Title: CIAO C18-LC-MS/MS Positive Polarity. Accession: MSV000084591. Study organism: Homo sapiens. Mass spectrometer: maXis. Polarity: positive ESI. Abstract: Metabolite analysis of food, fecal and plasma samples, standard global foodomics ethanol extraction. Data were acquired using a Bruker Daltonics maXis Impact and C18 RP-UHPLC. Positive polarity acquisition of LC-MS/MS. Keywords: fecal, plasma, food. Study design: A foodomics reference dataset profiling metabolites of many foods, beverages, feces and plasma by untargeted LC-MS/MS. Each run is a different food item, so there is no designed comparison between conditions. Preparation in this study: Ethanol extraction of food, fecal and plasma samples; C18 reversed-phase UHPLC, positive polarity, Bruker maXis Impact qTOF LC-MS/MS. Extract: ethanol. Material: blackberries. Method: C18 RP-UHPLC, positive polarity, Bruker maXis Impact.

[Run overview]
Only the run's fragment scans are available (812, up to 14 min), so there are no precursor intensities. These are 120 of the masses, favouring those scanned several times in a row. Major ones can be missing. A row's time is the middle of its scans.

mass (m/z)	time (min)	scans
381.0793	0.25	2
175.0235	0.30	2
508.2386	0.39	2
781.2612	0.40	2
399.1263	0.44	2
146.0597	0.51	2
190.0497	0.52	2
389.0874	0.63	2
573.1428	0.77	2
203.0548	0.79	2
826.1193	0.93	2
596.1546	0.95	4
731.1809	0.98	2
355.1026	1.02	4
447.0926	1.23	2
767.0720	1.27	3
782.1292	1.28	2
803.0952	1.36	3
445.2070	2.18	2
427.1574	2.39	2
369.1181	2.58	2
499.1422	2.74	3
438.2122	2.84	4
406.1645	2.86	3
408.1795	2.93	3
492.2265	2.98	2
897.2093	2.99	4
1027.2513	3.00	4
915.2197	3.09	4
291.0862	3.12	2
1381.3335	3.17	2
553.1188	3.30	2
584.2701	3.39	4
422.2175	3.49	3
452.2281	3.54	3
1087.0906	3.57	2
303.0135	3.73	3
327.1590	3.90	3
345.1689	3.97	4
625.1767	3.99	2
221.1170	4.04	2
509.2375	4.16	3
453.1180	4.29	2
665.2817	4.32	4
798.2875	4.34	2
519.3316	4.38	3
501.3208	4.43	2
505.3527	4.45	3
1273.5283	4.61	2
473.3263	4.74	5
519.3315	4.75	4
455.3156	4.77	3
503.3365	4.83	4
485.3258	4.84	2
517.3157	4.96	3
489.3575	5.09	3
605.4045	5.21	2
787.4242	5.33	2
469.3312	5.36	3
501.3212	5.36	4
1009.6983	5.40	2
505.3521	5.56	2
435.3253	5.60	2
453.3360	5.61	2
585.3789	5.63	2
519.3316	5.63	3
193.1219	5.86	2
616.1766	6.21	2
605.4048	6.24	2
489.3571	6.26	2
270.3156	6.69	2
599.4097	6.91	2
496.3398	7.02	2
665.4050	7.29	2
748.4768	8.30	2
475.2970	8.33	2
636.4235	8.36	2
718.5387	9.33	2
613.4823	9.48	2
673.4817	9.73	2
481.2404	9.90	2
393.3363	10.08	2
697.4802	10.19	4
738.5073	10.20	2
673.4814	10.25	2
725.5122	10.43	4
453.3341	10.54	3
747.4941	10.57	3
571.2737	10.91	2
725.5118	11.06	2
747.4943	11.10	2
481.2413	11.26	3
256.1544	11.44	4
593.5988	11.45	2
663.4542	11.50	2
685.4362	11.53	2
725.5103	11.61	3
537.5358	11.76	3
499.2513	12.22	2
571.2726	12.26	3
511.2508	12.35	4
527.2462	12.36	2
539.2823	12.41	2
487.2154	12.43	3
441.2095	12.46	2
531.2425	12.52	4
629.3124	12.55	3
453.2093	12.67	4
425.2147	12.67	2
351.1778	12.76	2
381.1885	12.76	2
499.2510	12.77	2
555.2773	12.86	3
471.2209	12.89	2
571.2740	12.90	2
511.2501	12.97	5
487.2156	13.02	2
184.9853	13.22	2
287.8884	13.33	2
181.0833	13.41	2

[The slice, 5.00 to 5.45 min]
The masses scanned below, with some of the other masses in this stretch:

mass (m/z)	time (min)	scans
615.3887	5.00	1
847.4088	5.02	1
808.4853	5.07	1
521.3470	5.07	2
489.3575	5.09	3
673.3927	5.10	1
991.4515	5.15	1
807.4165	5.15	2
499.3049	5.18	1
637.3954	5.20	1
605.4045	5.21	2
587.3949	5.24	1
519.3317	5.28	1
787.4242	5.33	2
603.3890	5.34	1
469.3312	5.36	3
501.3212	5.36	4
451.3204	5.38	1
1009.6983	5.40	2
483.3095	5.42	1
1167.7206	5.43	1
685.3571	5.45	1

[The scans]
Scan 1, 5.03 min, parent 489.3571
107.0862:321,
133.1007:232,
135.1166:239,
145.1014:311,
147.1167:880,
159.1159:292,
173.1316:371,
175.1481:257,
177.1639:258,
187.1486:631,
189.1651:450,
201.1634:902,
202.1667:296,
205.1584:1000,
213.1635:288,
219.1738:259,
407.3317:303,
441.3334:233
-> euscaphic acid, CC1CCC2(C(=O)O)CCC3(C)C(=CCC4C5(C)CC(O)C(O)C(C)(C)C5CCC43C)C2C1(C)O or a close isomer (C30H48O5, [M+H]+). Class: Prenol lipids.
Peaks: m/z 107.0862 C8H11+; m/z 133.1007 C10H13+; m/z 135.1166 C10H15+; m/z 145.1014 C11H13+; m/z 147.1167 C11H15+; m/z 159.1159 C12H15+; m/z 173.1316 C13H17+; m/z 175.1481 C13H19+; m/z 177.1639 C13H21+; m/z 187.1486 C14H19+; m/z 201.1634 C15H21+; m/z 205.1584 C14H21O+; m/z 213.1635 C16H21+; m/z 219.1738 C15H23O+
Candidates for C30H48O5 [M+H]+, with the chance of each: 48% euscaphic acid, CC1CCC2(C(=O)O)CCC3(C)C(=CCC4C5(C)CC(O)C(O)C(C)(C)C5CCC43C)C2C1(C)O; 7% arjunic acid, CC1(C)CCC2(C(=O)O)CCC3(C)C(=CCC4C5(C)CC(O)C(O)C(C)(C)C5CCC43C)C2C1O; 4% CC(C(=O)O)C1(O)CCC2C3=CCC4C5(C)CC(O)C(O)C(C)(C)C5CCC4(C)C3(C)CCC21C; 4% CC1(C)CCC2(C(=O)O)CCC3(C)C(=CCC4C5(C)CC(O)C(O)C(C)(C)C5CCC43C)C2(O)C1; 37% other

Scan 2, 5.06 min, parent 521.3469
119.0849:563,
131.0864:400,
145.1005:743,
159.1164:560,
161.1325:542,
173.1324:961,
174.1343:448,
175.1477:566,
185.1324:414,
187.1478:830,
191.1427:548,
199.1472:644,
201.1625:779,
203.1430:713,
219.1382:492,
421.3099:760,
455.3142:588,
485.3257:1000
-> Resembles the [M+H]+ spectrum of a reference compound (CC1(C)CCC2(C(=O)OC3OC(CO)C(O)C(O)C3O)CCC3(C)C(=CCC4C5(C)CC(O)C(O)C(CO)(CO)C5CCC43C)C2C1O, m/z 683.4001); the precursor differs by -C6H10O5. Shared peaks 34, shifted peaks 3. That gives C30H48O7 ([M+H]+). Most simply a hexose removed, position undetermined. Treat the relationship as a lead only.
Peaks: m/z 119.0849 C9H11+; m/z 145.1005 C11H13+; m/z 159.1164 C12H15+; m/z 161.1325 C12H17+; m/z 173.1324 C13H17+; m/z 175.1477 C13H19+; m/z 185.1324 C14H17+; m/z 187.1478 C14H19+; m/z 191.1427 C13H19O+; m/z 199.1472 C15H19+; m/z 201.1625 C15H21+; m/z 203.1430 C14H19O+; m/z 421.3099 C29H41O2+; m/z 455.3142 C29H43O4+; m/z 485.3257 C30H45O5+ (loss of 2 H2O)

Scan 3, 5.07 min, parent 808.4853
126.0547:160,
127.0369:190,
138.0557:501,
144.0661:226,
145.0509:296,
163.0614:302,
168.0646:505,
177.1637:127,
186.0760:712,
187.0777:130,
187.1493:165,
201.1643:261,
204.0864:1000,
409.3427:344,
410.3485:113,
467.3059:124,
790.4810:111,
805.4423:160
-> Tentative composition C43H70NO13+.
Peaks: m/z 126.0547 C6H8NO2+; m/z 144.0661 C6H10NO3+; m/z 168.0646 C8H10NO3+; m/z 177.1637 C13H21+; m/z 186.0760 C8H12NO4+; m/z 201.1643 C15H21+; m/z 204.0864 C8H14NO5+

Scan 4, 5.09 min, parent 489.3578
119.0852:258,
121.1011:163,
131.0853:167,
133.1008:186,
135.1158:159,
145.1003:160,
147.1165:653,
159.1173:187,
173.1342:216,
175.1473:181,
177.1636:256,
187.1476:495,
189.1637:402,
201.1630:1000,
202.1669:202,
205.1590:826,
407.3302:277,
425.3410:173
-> [M+H]+ of euscaphic acid (C30H48O5); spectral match. CC1CCC2(C(=O)O)CCC3(C)C(=CCC4C5(C)CC(O)C(O)C(C)(C)C5CCC43C)C2C1(C)O. Compound class: Lipids and lipid-like molecules > Prenol lipids.
Peaks: m/z 119.0852 C9H11+; m/z 121.1011 C9H13+; m/z 131.0853 C10H11+; m/z 133.1008 C10H13+; m/z 135.1158 C10H15+; m/z 145.1003 C11H13+; m/z 147.1165 C11H15+; m/z 159.1173 C12H15+; m/z 175.1473 C13H19+; m/z 177.1636 C13H21+; m/z 187.1476 C14H19+; m/z 189.1637 C14H21+; m/z 201.1630 C15H21+; m/z 205.1590 C14H21O+; m/z 407.3302 C29H43O+; m/z 425.3410 C29H45O2+ (loss of CH2O2 + H2O)

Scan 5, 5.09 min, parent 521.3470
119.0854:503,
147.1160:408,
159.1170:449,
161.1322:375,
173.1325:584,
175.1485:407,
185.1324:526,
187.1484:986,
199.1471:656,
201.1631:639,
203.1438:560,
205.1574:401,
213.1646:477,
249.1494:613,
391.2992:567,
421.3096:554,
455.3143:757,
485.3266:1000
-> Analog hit: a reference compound | CC1(C)CCC2(C(=O)OC3OC(CO)C(O)C(O)C3O)CCC3(C)C(=CCC4C5(C)CC(O)C(O)C(CO)(CO)C5CCC43C)C2C1O | [M+H]+ | delta -162.0528 | -C6H10O5. 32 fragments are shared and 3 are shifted. So [M+H]+ of C30H48O7. Most simply a hexose removed, position undetermined. The scaffold is a hypothesis.
Peaks: m/z 119.0854 C9H11+; m/z 147.1160 C11H15+; m/z 159.1170 C12H15+; m/z 161.1322 C12H17+; m/z 173.1325 C13H17+; m/z 175.1485 C13H19+; m/z 185.1324 C14H17+; m/z 187.1484 C14H19+; m/z 199.1471 C15H19+; m/z 201.1631 C15H21+; m/z 205.1574 C14H21O+; m/z 421.3096 C29H41O2+; m/z 455.3143 C29H43O4+; m/z 485.3266 C30H45O5+ (loss of 2 H2O)

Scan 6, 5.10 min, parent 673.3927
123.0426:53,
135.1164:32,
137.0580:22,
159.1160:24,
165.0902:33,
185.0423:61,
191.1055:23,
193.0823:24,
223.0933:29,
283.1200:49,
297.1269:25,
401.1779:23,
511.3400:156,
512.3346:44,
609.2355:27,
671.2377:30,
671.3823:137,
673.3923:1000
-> Ion C36H58NaO10+, likely [M+Na]+ of C36H58O10; structure open. Class: Prenol lipids.
Peaks: m/z 135.1164 C10H15+; m/z 159.1160 C12H15+; m/z 165.0902 C10H13O2+; m/z 185.0423 C6H10NaO5+; m/z 191.1055 C12H15O2+; m/z 193.0823 C9H14NaO3+; m/z 223.0933 C10H16NaO4+; m/z 297.1269 C22H17O+; m/z 401.1779 C17H30NaO9+; m/z 512.3346 C28H48O8+•; m/z 673.3923 C36H58NaO10+ precursor
Candidates for C36H58O10 [M+Na]+, with the chance of each: 8% CC1C(CO)CCC2(C(=O)OC3OC(CO)C(O)C(O)C3O)CCC3(C)C(=CCC4C5(C)CC(O)C(O)C(C)(C)C5CCC43C)C12; 6% Rosamultin, CC1CCC2(C(=O)OC3OC(CO)C(O)C(O)C3O)CCC3(C)C(=CCC4C5(C)CC(O)C(O)C(C)(C)C5CCC43C)C2C1(C)O; 86% other

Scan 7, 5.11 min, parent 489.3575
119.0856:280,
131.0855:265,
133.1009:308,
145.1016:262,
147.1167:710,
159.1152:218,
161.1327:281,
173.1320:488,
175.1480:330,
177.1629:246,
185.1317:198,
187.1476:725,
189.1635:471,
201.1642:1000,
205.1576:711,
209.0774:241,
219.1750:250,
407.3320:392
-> euscaphic acid, CC1CCC2(C(=O)O)CCC3(C)C(=CCC4C5(C)CC(O)C(O)C(C)(C)C5CCC43C)C2C1(C)O or a close isomer (C30H48O5, [M+H]+). Class: Prenol lipids.
Peaks: m/z 119.0856 C9H11+; m/z 131.0855 C10H11+; m/z 133.1009 C10H13+; m/z 145.1016 C11H13+; m/z 147.1167 C11H15+; m/z 161.1327 C12H17+; m/z 173.1320 C13H17+; m/z 175.1480 C13H19+; m/z 177.1629 C13H21+; m/z 185.1317 C14H17+; m/z 187.1476 C14H19+; m/z 189.1635 C14H21+; m/z 201.1642 C15H21+; m/z 205.1576 C14H21O+
Candidates for C30H48O5 [M+H]+, with the chance of each: 49% euscaphic acid, CC1CCC2(C(=O)O)CCC3(C)C(=CCC4C5(C)CC(O)C(O)C(C)(C)C5CCC43C)C2C1(C)O; 7% arjunic acid, CC1(C)CCC2(C(=O)O)CCC3(C)C(=CCC4C5(C)CC(O)C(O)C(C)(C)C5CCC43C)C2C1O; 4% CC(C(=O)O)C1(O)CCC2C3=CCC4C5(C)CC(O)C(O)C(C)(C)C5CCC4(C)C3(C)CCC21C; 4% CC1(C)CCC2(C(=O)O)CCC3(C)C(=CCC4C5(C)CC(O)C(O)C(C)(C)C5CCC43C)C2(O)C1; 36% other

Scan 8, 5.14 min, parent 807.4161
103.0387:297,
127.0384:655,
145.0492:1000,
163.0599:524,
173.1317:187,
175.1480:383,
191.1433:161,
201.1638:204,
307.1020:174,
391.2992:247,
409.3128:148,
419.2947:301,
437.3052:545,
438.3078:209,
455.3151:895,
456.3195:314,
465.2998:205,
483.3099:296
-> The ion is C42H63O15+.
Peaks: m/z 103.0387 C4H7O3+; m/z 127.0384 C6H7O3+; m/z 145.0492 C6H9O4+; m/z 163.0599 C6H11O5+; m/z 173.1317 C13H17+; m/z 175.1480 C13H19+; m/z 191.1433 C13H19O+; m/z 201.1638 C15H21+; m/z 307.1020 C12H19O9+; m/z 391.2992 C28H39O+; m/z 419.2947 C29H39O2+; m/z 437.3052 C29H41O3+; m/z 455.3151 C29H43O4+; m/z 465.2998 C30H41O4+; m/z 483.3099 C30H43O5+

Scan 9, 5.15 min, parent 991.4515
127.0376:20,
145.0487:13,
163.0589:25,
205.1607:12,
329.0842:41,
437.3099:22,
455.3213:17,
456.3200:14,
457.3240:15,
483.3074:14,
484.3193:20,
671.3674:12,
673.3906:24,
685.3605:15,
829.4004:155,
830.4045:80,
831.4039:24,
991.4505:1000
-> Tentative composition C48H72NaO20+.
Peaks: m/z 145.0487 C6H9O4+; m/z 163.0589 C6H11O5+; m/z 329.0842 C12H18NaO9+; m/z 437.3099 C22H45O8+; m/z 455.3213 C22H47O9+; m/z 483.3074 C28H44NaO5+; m/z 991.4505 C48H72NaO20+ precursor

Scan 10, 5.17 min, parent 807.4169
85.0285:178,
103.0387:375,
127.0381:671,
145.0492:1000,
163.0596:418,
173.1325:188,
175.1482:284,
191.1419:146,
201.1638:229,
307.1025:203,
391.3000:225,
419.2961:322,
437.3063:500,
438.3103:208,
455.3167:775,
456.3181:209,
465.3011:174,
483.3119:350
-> The ion is C42H63O15+.
Peaks: m/z 85.0285 C4H5O2+; m/z 103.0387 C4H7O3+; m/z 127.0381 C6H7O3+; m/z 145.0492 C6H9O4+; m/z 163.0596 C6H11O5+; m/z 173.1325 C13H17+; m/z 175.1482 C13H19+; m/z 191.1419 C13H19O+; m/z 201.1638 C15H21+; m/z 307.1025 C12H19O9+; m/z 391.3000 C28H39O+

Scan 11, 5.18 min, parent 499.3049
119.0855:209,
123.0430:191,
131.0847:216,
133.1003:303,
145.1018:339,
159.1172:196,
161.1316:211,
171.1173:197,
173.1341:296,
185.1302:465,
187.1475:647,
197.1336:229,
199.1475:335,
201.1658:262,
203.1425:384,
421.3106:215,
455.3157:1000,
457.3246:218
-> The ion is C30H43O6+.
Peaks: m/z 119.0855 C9H11+; m/z 131.0847 C10H11+; m/z 133.1003 C10H13+; m/z 145.1018 C11H13+; m/z 159.1172 C12H15+; m/z 161.1316 C12H17+; m/z 171.1173 C13H15+; m/z 187.1475 C14H19+; m/z 199.1475 C15H19+; m/z 203.1425 C14H19O+; m/z 421.3106 C29H41O2+ (loss of CH2O4); m/z 455.3157 C29H43O4+ (loss of CO2)

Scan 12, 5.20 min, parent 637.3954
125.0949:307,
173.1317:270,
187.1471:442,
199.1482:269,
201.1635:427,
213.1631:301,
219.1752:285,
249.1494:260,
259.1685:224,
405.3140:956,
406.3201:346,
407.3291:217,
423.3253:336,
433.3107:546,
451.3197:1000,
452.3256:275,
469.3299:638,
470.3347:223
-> Ion C35H57O10+, likely [M+H]+ of C35H56O10; structure open.
Peaks: m/z 125.0949 C8H13O+; m/z 173.1317 C13H17+; m/z 187.1471 C14H19+; m/z 199.1482 C15H19+; m/z 201.1635 C15H21+; m/z 213.1631 C16H21+; m/z 259.1685 C17H23O2+; m/z 407.3291 C29H43O+; m/z 423.3253 C29H43O2+; m/z 469.3299 C30H45O4+

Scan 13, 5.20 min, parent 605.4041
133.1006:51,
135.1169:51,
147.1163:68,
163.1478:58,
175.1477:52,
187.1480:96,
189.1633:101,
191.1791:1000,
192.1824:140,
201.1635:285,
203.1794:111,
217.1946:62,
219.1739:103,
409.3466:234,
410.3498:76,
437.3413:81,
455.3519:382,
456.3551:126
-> [M+H]+ of C35H56O8; probably ziyuglycoside II, CC1CCC2(C(=O)O)CCC3(C)C(=CCC4C5(C)CCC(OC6OCC(O)C(O)C6O)C(C)(C)C5CCC43C)C2C1(C)O or a near isomer. Class: Prenol lipids.
Peaks: m/z 133.1006 C10H13+; m/z 135.1169 C10H15+; m/z 147.1163 C11H15+; m/z 163.1478 C12H19+; m/z 175.1477 C13H19+; m/z 187.1480 C14H19+; m/z 189.1633 C14H21+; m/z 191.1791 C14H23+; m/z 201.1635 C15H21+; m/z 203.1794 C15H23+; m/z 217.1946 C16H25+; m/z 219.1739 C15H23O+; m/z 409.3466 C29H45O+; m/z 437.3413 C30H45O2+; m/z 455.3519 C30H47O3+
Candidates for C35H56O8 [M+H]+, with the chance of each: 9% ziyuglycoside II, CC1CCC2(C(=O)O)CCC3(C)C(=CCC4C5(C)CCC(OC6OCC(O)C(O)C6O)C(C)(C)C5CCC43C)C2C1(C)O; 7% CC1(C)CCC2(C(=O)O)CCC3(C)C(=CCC4C5(C)CCC(OC6OCC(O)C(O)C6O)C(C)(C)C5CCC43C)C2C1O; 84% other

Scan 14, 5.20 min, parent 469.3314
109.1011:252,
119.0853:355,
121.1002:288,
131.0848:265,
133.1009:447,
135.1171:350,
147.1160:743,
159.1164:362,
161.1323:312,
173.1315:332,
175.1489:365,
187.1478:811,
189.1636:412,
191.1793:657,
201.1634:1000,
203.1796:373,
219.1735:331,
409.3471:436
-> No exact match. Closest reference: Bridgesigenin A, CC1(CO)CC2C3=CCC4C5(C)CCC(O)C(C)(C)C5CCC4(C)C3(C)C3CC2(CC1O)C(=O)O3 ([M+H]+ 487.3418), shifted by -18.0106 (-H2O). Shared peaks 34, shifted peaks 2. That gives C30H45O4+. The scaffold is a hypothesis.
Peaks: m/z 109.1011 C8H13+; m/z 119.0853 C9H11+; m/z 121.1002 C9H13+; m/z 131.0848 C10H11+; m/z 133.1009 C10H13+; m/z 135.1171 C10H15+; m/z 147.1160 C11H15+; m/z 159.1164 C12H15+; m/z 161.1323 C12H17+; m/z 173.1315 C13H17+; m/z 187.1478 C14H19+; m/z 189.1636 C14H21+; m/z 191.1793 C14H23+; m/z 201.1634 C15H21+; m/z 203.1796 C15H23+

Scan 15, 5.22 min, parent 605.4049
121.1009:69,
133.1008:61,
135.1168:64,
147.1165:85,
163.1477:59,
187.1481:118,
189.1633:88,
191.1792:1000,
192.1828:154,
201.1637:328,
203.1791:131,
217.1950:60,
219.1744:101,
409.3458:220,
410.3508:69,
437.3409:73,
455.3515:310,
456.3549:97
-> [M+H]+ of C35H56O8; probably ziyuglycoside II, CC1CCC2(C(=O)O)CCC3(C)C(=CCC4C5(C)CCC(OC6OCC(O)C(O)C6O)C(C)(C)C5CCC43C)C2C1(C)O or a near isomer. Class: Prenol lipids.
Peaks: m/z 121.1009 C9H13+; m/z 133.1008 C10H13+; m/z 135.1168 C10H15+; m/z 147.1165 C11H15+; m/z 163.1477 C12H19+; m/z 187.1481 C14H19+; m/z 189.1633 C14H21+; m/z 191.1792 C14H23+; m/z 201.1637 C15H21+; m/z 203.1791 C15H23+; m/z 217.1950 C16H25+; m/z 219.1744 C15H23O+; m/z 409.3458 C29H45O+; m/z 437.3409 C30H45O2+; m/z 455.3515 C30H47O3+
Candidates for C35H56O8 [M+H]+, with the chance of each: 9% ziyuglycoside II, CC1CCC2(C(=O)O)CCC3(C)C(=CCC4C5(C)CCC(OC6OCC(O)C(O)C6O)C(C)(C)C5CCC43C)C2C1(C)O; 7% CC1(C)CCC2(C(=O)O)CCC3(C)C(=CCC4C5(C)CCC(OC6OCC(O)C(O)C6O)C(C)(C)C5CCC43C)C2C1O; 84% other

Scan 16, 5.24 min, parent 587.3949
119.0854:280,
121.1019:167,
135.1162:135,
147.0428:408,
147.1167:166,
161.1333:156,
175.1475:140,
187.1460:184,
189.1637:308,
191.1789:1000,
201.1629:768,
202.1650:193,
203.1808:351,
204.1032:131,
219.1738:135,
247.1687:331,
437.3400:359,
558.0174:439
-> Comes out with scan 13, and together they fit one molecule, C35H56O8, as [M+H]+ there and [M+H-H2O]+ here. The ion is then C35H55O7+.
Peaks: m/z 119.0854 C9H11+; m/z 121.1019 C9H13+; m/z 135.1162 C10H15+; m/z 147.0428 C9H7O2+; m/z 147.1167 C11H15+; m/z 175.1475 C13H19+; m/z 189.1637 C14H21+; m/z 191.1789 C14H23+; m/z 201.1629 C15H21+; m/z 219.1738 C15H23O+; m/z 247.1687 C16H23O2+; m/z 437.3400 C30H45O2+
Candidates, with the chance of each: 5% ziyuglycoside II, CC1CCC2(C(=O)O)CCC3(C)C(=CCC4C5(C)CCC(OC6OCC(O)C(O)C6O)C(C)(C)C5CCC43C)C2C1(C)O as [M+H-H2O]+; 4% CC1C2C3=CCC4C5(C)CCC(OC6OCC(O)C(O)C6O)C(C)(C)C5CCC4(C)C3(C)CCC23CCC1(C)OC3=O as [M+H]+; 4% CC1=C2C3=CCC4C5(C)CCC(OC6OC(CO)C(O)C6O)C(C)(C)C5CCC4(C)C3(C)CCC2C(C(=O)O)CC1C as [M+H]+; 87% other

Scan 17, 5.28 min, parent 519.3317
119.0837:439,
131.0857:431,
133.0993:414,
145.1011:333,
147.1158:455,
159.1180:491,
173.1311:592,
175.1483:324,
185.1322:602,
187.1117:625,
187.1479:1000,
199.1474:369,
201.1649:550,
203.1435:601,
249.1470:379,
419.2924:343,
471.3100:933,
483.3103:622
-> Ion C30H47O7+, likely [M+H]+ of C30H46O7; structure open.
Peaks: m/z 131.0857 C10H11+; m/z 145.1011 C11H13+; m/z 147.1158 C11H15+; m/z 173.1311 C13H17+; m/z 175.1483 C13H19+; m/z 185.1322 C14H17+; m/z 187.1117 C13H15O+; m/z 187.1479 C14H19+; m/z 199.1474 C15H19+; m/z 203.1435 C14H19O+; m/z 419.2924 C29H39O2+; m/z 471.3100 C29H43O5+ (loss of CH4O2); m/z 483.3103 C30H43O5+ (loss of 2 H2O)

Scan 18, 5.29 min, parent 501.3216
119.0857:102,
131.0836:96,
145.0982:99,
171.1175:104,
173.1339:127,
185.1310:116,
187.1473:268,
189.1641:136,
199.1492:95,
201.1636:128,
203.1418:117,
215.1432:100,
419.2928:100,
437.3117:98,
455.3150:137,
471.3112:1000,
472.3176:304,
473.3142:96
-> Ion C30H45O6+, likely [M+H]+ of C30H44O6; structure open.
Peaks: m/z 119.0857 C9H11+; m/z 187.1473 C14H19+; m/z 189.1641 C14H21+; m/z 201.1636 C15H21+; m/z 203.1418 C14H19O+; m/z 215.1432 C15H19O+; m/z 419.2928 C29H39O2+; m/z 455.3150 C29H43O4+ (loss of CH2O2); m/z 471.3112 C29H43O5+ (loss of CH2O); m/z 472.3176 C29H44O5+•

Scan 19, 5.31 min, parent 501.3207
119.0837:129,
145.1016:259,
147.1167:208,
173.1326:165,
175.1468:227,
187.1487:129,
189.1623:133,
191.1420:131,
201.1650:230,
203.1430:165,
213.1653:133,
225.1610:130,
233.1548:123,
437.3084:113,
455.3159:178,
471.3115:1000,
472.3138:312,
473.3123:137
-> Ion C30H45O6+, likely [M+H]+ of C30H44O6; structure open.

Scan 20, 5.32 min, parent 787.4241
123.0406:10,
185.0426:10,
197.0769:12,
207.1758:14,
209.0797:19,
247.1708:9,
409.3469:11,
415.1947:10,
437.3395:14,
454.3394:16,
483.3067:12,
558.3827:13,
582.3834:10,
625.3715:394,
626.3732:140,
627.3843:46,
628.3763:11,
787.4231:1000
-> Ion C41H64NaO13+, likely [M+Na]+ of C41H64O13; structure open. Class: Prenol lipids.
Peaks: m/z 209.0797 C11H13O4+; m/z 627.3843 C35H56NaO8+; m/z 787.4231 C41H64NaO13+ precursor
Candidates for C41H64O13 [M+Na]+, with the chance of each: 9% C=C1C(C)CCC2(C(=O)OC3OC(CO)C(O)C(O)C3O)CCC3(C)C(=CCC4C5(C)CCC(OC6OCC(O)C(O)C6O)C(C)(CO)C5CCC43C)C12; 3% C=C1C(C)CC(C(=O)OC2OC(CO)C(O)C(O)C2O)C2CCC3(C)C(=CCC4C5(C)CCC(OC6OC(CO)C(O)C6O)C(C)(CO)C5CCC43C)C12; 88% other

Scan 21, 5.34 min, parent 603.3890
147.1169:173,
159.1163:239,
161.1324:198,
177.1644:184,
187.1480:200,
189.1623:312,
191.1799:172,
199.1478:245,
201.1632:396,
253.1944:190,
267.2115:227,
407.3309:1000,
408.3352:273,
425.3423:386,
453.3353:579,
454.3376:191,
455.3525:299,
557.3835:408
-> Ion C35H55O8+, likely [M+H]+ of C35H54O8; structure open.
Peaks: m/z 147.1169 C11H15+; m/z 159.1163 C12H15+; m/z 161.1324 C12H17+; m/z 177.1644 C13H21+; m/z 187.1480 C14H19+; m/z 191.1799 C14H23+; m/z 199.1478 C15H19+; m/z 201.1632 C15H21+; m/z 253.1944 C19H25+; m/z 407.3309 C29H43O+; m/z 453.3353 C30H45O3+; m/z 455.3525 C30H47O3+; m/z 557.3835 C34H53O6+ (loss of CH2O2)

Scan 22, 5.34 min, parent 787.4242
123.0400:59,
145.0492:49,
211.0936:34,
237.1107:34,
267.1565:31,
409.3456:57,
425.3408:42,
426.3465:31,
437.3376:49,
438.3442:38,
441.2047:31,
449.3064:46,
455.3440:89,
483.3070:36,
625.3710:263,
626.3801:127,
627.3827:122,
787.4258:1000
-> Tentative composition C41H64NaO13+.
Peaks: m/z 145.0492 C6H9O4+; m/z 211.0936 C9H16NaO4+; m/z 237.1107 C13H17O4+; m/z 267.1565 C13H24NaO4+; m/z 409.3456 C29H45O+; m/z 425.3408 C29H45O2+; m/z 426.3465 C27H47NaO2+•; m/z 437.3376 C28H46NaO2+; m/z 438.3442 C28H47NaO2+•; m/z 483.3070 C28H44NaO5+; m/z 626.3801 C37H54O8+•; m/z 787.4258 C41H64NaO13+ precursor

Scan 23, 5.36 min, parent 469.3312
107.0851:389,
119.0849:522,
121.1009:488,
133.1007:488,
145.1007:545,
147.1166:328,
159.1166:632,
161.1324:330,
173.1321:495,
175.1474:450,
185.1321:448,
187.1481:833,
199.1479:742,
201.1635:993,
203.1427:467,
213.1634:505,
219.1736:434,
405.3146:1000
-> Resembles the [M+H]+ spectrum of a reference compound (C=C(C)C1CCC2(C(=O)O)CCC3(C)C(CCC4C5(C)CCC(=O)C(C)(C)C5C(O)CC43C)C12, m/z 471.3469); the precursor differs by -H2. (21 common, 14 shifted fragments) Formula C30H44O4, [M+H]+. Reads as two fewer hydrogens (one more ring or double bond). The formula is firmer than the structure.
Peaks: m/z 107.0851 C8H11+; m/z 119.0849 C9H11+; m/z 121.1009 C9H13+; m/z 133.1007 C10H13+; m/z 145.1007 C11H13+; m/z 147.1166 C11H15+; m/z 159.1166 C12H15+; m/z 161.1324 C12H17+; m/z 173.1321 C13H17+; m/z 175.1474 C13H19+; m/z 185.1321 C14H17+; m/z 187.1481 C14H19+; m/z 199.1479 C15H19+; m/z 201.1635 C15H21+; m/z 203.1427 C14H19O+; m/z 213.1634 C16H21+; m/z 219.1736 C15H23O+; m/z 405.3146 C29H41O+ (loss of CH2O2 + H2O)

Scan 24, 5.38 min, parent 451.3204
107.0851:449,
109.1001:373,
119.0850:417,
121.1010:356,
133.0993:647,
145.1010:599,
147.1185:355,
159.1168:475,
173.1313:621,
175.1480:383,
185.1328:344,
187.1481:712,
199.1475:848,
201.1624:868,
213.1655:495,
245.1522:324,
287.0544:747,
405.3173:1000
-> Elutes with scan 23, and the two masses fit one molecule, C30H44O4, as [M+H]+ there and [M+H-H2O]+ here. So this ion is probably C30H43O3+.
Peaks: m/z 107.0851 C8H11+; m/z 109.1001 C8H13+; m/z 119.0850 C9H11+; m/z 121.1010 C9H13+; m/z 145.1010 C11H13+; m/z 159.1168 C12H15+; m/z 173.1313 C13H17+; m/z 175.1480 C13H19+; m/z 185.1328 C14H17+; m/z 187.1481 C14H19+; m/z 199.1475 C15H19+; m/z 201.1624 C15H21+; m/z 245.1522 C16H21O2+

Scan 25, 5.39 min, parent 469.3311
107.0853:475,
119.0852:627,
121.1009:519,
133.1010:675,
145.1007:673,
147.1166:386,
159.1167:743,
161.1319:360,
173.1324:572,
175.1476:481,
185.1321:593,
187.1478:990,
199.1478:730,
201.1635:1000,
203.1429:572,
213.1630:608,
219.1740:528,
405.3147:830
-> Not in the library, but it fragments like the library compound (C=C(C)C1CCC2(C(=O)O)CCC3(C)C(CCC4C5(C)CCC(=O)C(C)(C)C5C(O)CC43C)C12) offset by -2.0157 = -H2. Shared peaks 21, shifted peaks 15. So [M+H]+ of C30H44O4. Reads as two fewer hydrogens (one more ring or double bond). The scaffold is a hypothesis.
Peaks: m/z 107.0853 C8H11+; m/z 119.0852 C9H11+; m/z 121.1009 C9H13+; m/z 133.1010 C10H13+; m/z 145.1007 C11H13+; m/z 147.1166 C11H15+; m/z 159.1167 C12H15+; m/z 161.1319 C12H17+; m/z 173.1324 C13H17+; m/z 175.1476 C13H19+; m/z 185.1321 C14H17+; m/z 187.1478 C14H19+; m/z 199.1478 C15H19+; m/z 201.1635 C15H21+; m/z 203.1429 C14H19O+; m/z 213.1630 C16H21+; m/z 219.1740 C15H23O+; m/z 405.3147 C29H41O+ (loss of CH2O2 + H2O)

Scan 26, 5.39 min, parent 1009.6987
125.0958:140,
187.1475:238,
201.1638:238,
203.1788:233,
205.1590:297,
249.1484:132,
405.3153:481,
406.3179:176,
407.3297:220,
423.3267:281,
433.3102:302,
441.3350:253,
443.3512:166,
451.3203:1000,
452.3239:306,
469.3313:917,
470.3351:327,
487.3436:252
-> By mass alone: 125.0958 C8H13O+. Formula: undetermined. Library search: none.

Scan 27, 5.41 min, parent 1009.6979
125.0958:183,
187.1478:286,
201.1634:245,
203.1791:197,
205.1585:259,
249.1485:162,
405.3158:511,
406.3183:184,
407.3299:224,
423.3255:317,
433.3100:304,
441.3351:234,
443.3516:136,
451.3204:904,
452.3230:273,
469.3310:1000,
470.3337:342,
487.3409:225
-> By mass alone: 125.0958 C8H13O+. Formula: undetermined. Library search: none.

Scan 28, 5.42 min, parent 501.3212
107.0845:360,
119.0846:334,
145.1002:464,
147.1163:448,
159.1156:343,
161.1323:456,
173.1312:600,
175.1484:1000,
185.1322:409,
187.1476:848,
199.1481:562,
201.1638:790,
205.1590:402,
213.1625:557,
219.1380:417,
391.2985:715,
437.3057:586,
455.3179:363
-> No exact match. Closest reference: ilexgeninA, CC1CCC2(C(=O)O)CCC3(C)C(=CCC4C5(C)CCC(O)C(C)(C(=O)O)C5CCC43C)C2C1(C)O ([M+H]+ 503.3367), shifted by -2.0157 (-H2). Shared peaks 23, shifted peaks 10. That gives C30H44O6 ([M+H]+). The link is tentative.
Peaks: m/z 107.0845 C8H11+; m/z 119.0846 C9H11+; m/z 145.1002 C11H13+; m/z 147.1163 C11H15+; m/z 159.1156 C12H15+; m/z 161.1323 C12H17+; m/z 173.1312 C13H17+; m/z 175.1484 C13H19+; m/z 185.1322 C14H17+; m/z 187.1476 C14H19+; m/z 199.1481 C15H19+; m/z 201.1638 C15H21+; m/z 213.1625 C16H21+; m/z 219.1380 C14H19O2+; m/z 391.2985 C28H39O+; m/z 437.3057 C29H41O3+ (loss of CH2O2 + H2O)

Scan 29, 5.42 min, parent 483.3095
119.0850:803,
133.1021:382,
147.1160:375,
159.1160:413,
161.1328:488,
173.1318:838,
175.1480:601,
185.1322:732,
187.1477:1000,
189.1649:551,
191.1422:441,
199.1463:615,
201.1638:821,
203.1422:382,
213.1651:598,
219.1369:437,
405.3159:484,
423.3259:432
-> The ion is C30H43O5+. Class: Prenol lipids.
Peaks: m/z 119.0850 C9H11+; m/z 147.1160 C11H15+; m/z 159.1160 C12H15+; m/z 161.1328 C12H17+; m/z 173.1318 C13H17+; m/z 175.1480 C13H19+; m/z 185.1322 C14H17+; m/z 187.1477 C14H19+; m/z 191.1422 C13H19O+; m/z 201.1638 C15H21+; m/z 203.1422 C14H19O+; m/z 219.1369 C14H19O2+; m/z 405.3159 C29H41O+ (loss of CH2O4)

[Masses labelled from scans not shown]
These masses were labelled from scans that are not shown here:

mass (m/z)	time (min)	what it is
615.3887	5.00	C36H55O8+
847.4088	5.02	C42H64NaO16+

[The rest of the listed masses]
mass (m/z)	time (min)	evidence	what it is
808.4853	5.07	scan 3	tentatively C43H70NO13+
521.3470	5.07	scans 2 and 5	probably C30H48O7 [M+H]+
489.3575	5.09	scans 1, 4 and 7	euscaphic acid or an isomer, C30H48O5 [M+H]+
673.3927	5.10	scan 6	probably C36H58O10 [M+Na]+
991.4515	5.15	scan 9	tentatively C48H72NaO20+
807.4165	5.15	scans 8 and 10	C42H63O15+
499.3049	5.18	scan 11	C30H43O6+
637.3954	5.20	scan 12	probably C35H56O10 [M+H]+
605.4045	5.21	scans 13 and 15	likely ziyuglycoside II or an isomer, C35H56O8 [M+H]+
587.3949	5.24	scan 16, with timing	probably [M+H-H2O]+ of the molecule that gives 605.4045 (likely ziyuglycoside II or an isomer)
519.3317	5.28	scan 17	probably C30H46O7 [M+H]+
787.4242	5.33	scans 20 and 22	probably C41H64O13 [M+Na]+
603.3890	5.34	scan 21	probably C35H54O8 [M+H]+
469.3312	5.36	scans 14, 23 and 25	probably C30H44O4 [M+H]+
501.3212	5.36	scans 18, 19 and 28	probably C30H44O6 [M+H]+
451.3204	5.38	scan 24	C30H43O3+
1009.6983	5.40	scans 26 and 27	unknown
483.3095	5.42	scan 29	C30H43O5+
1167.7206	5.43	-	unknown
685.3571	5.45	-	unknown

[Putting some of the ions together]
- At 5.21 min, 2 masses probably come from one molecule, likely ziyuglycoside II or an isomer (C35H56O8): 605.4045 [M+H]+ and 587.3949 [M+H-H2O]+.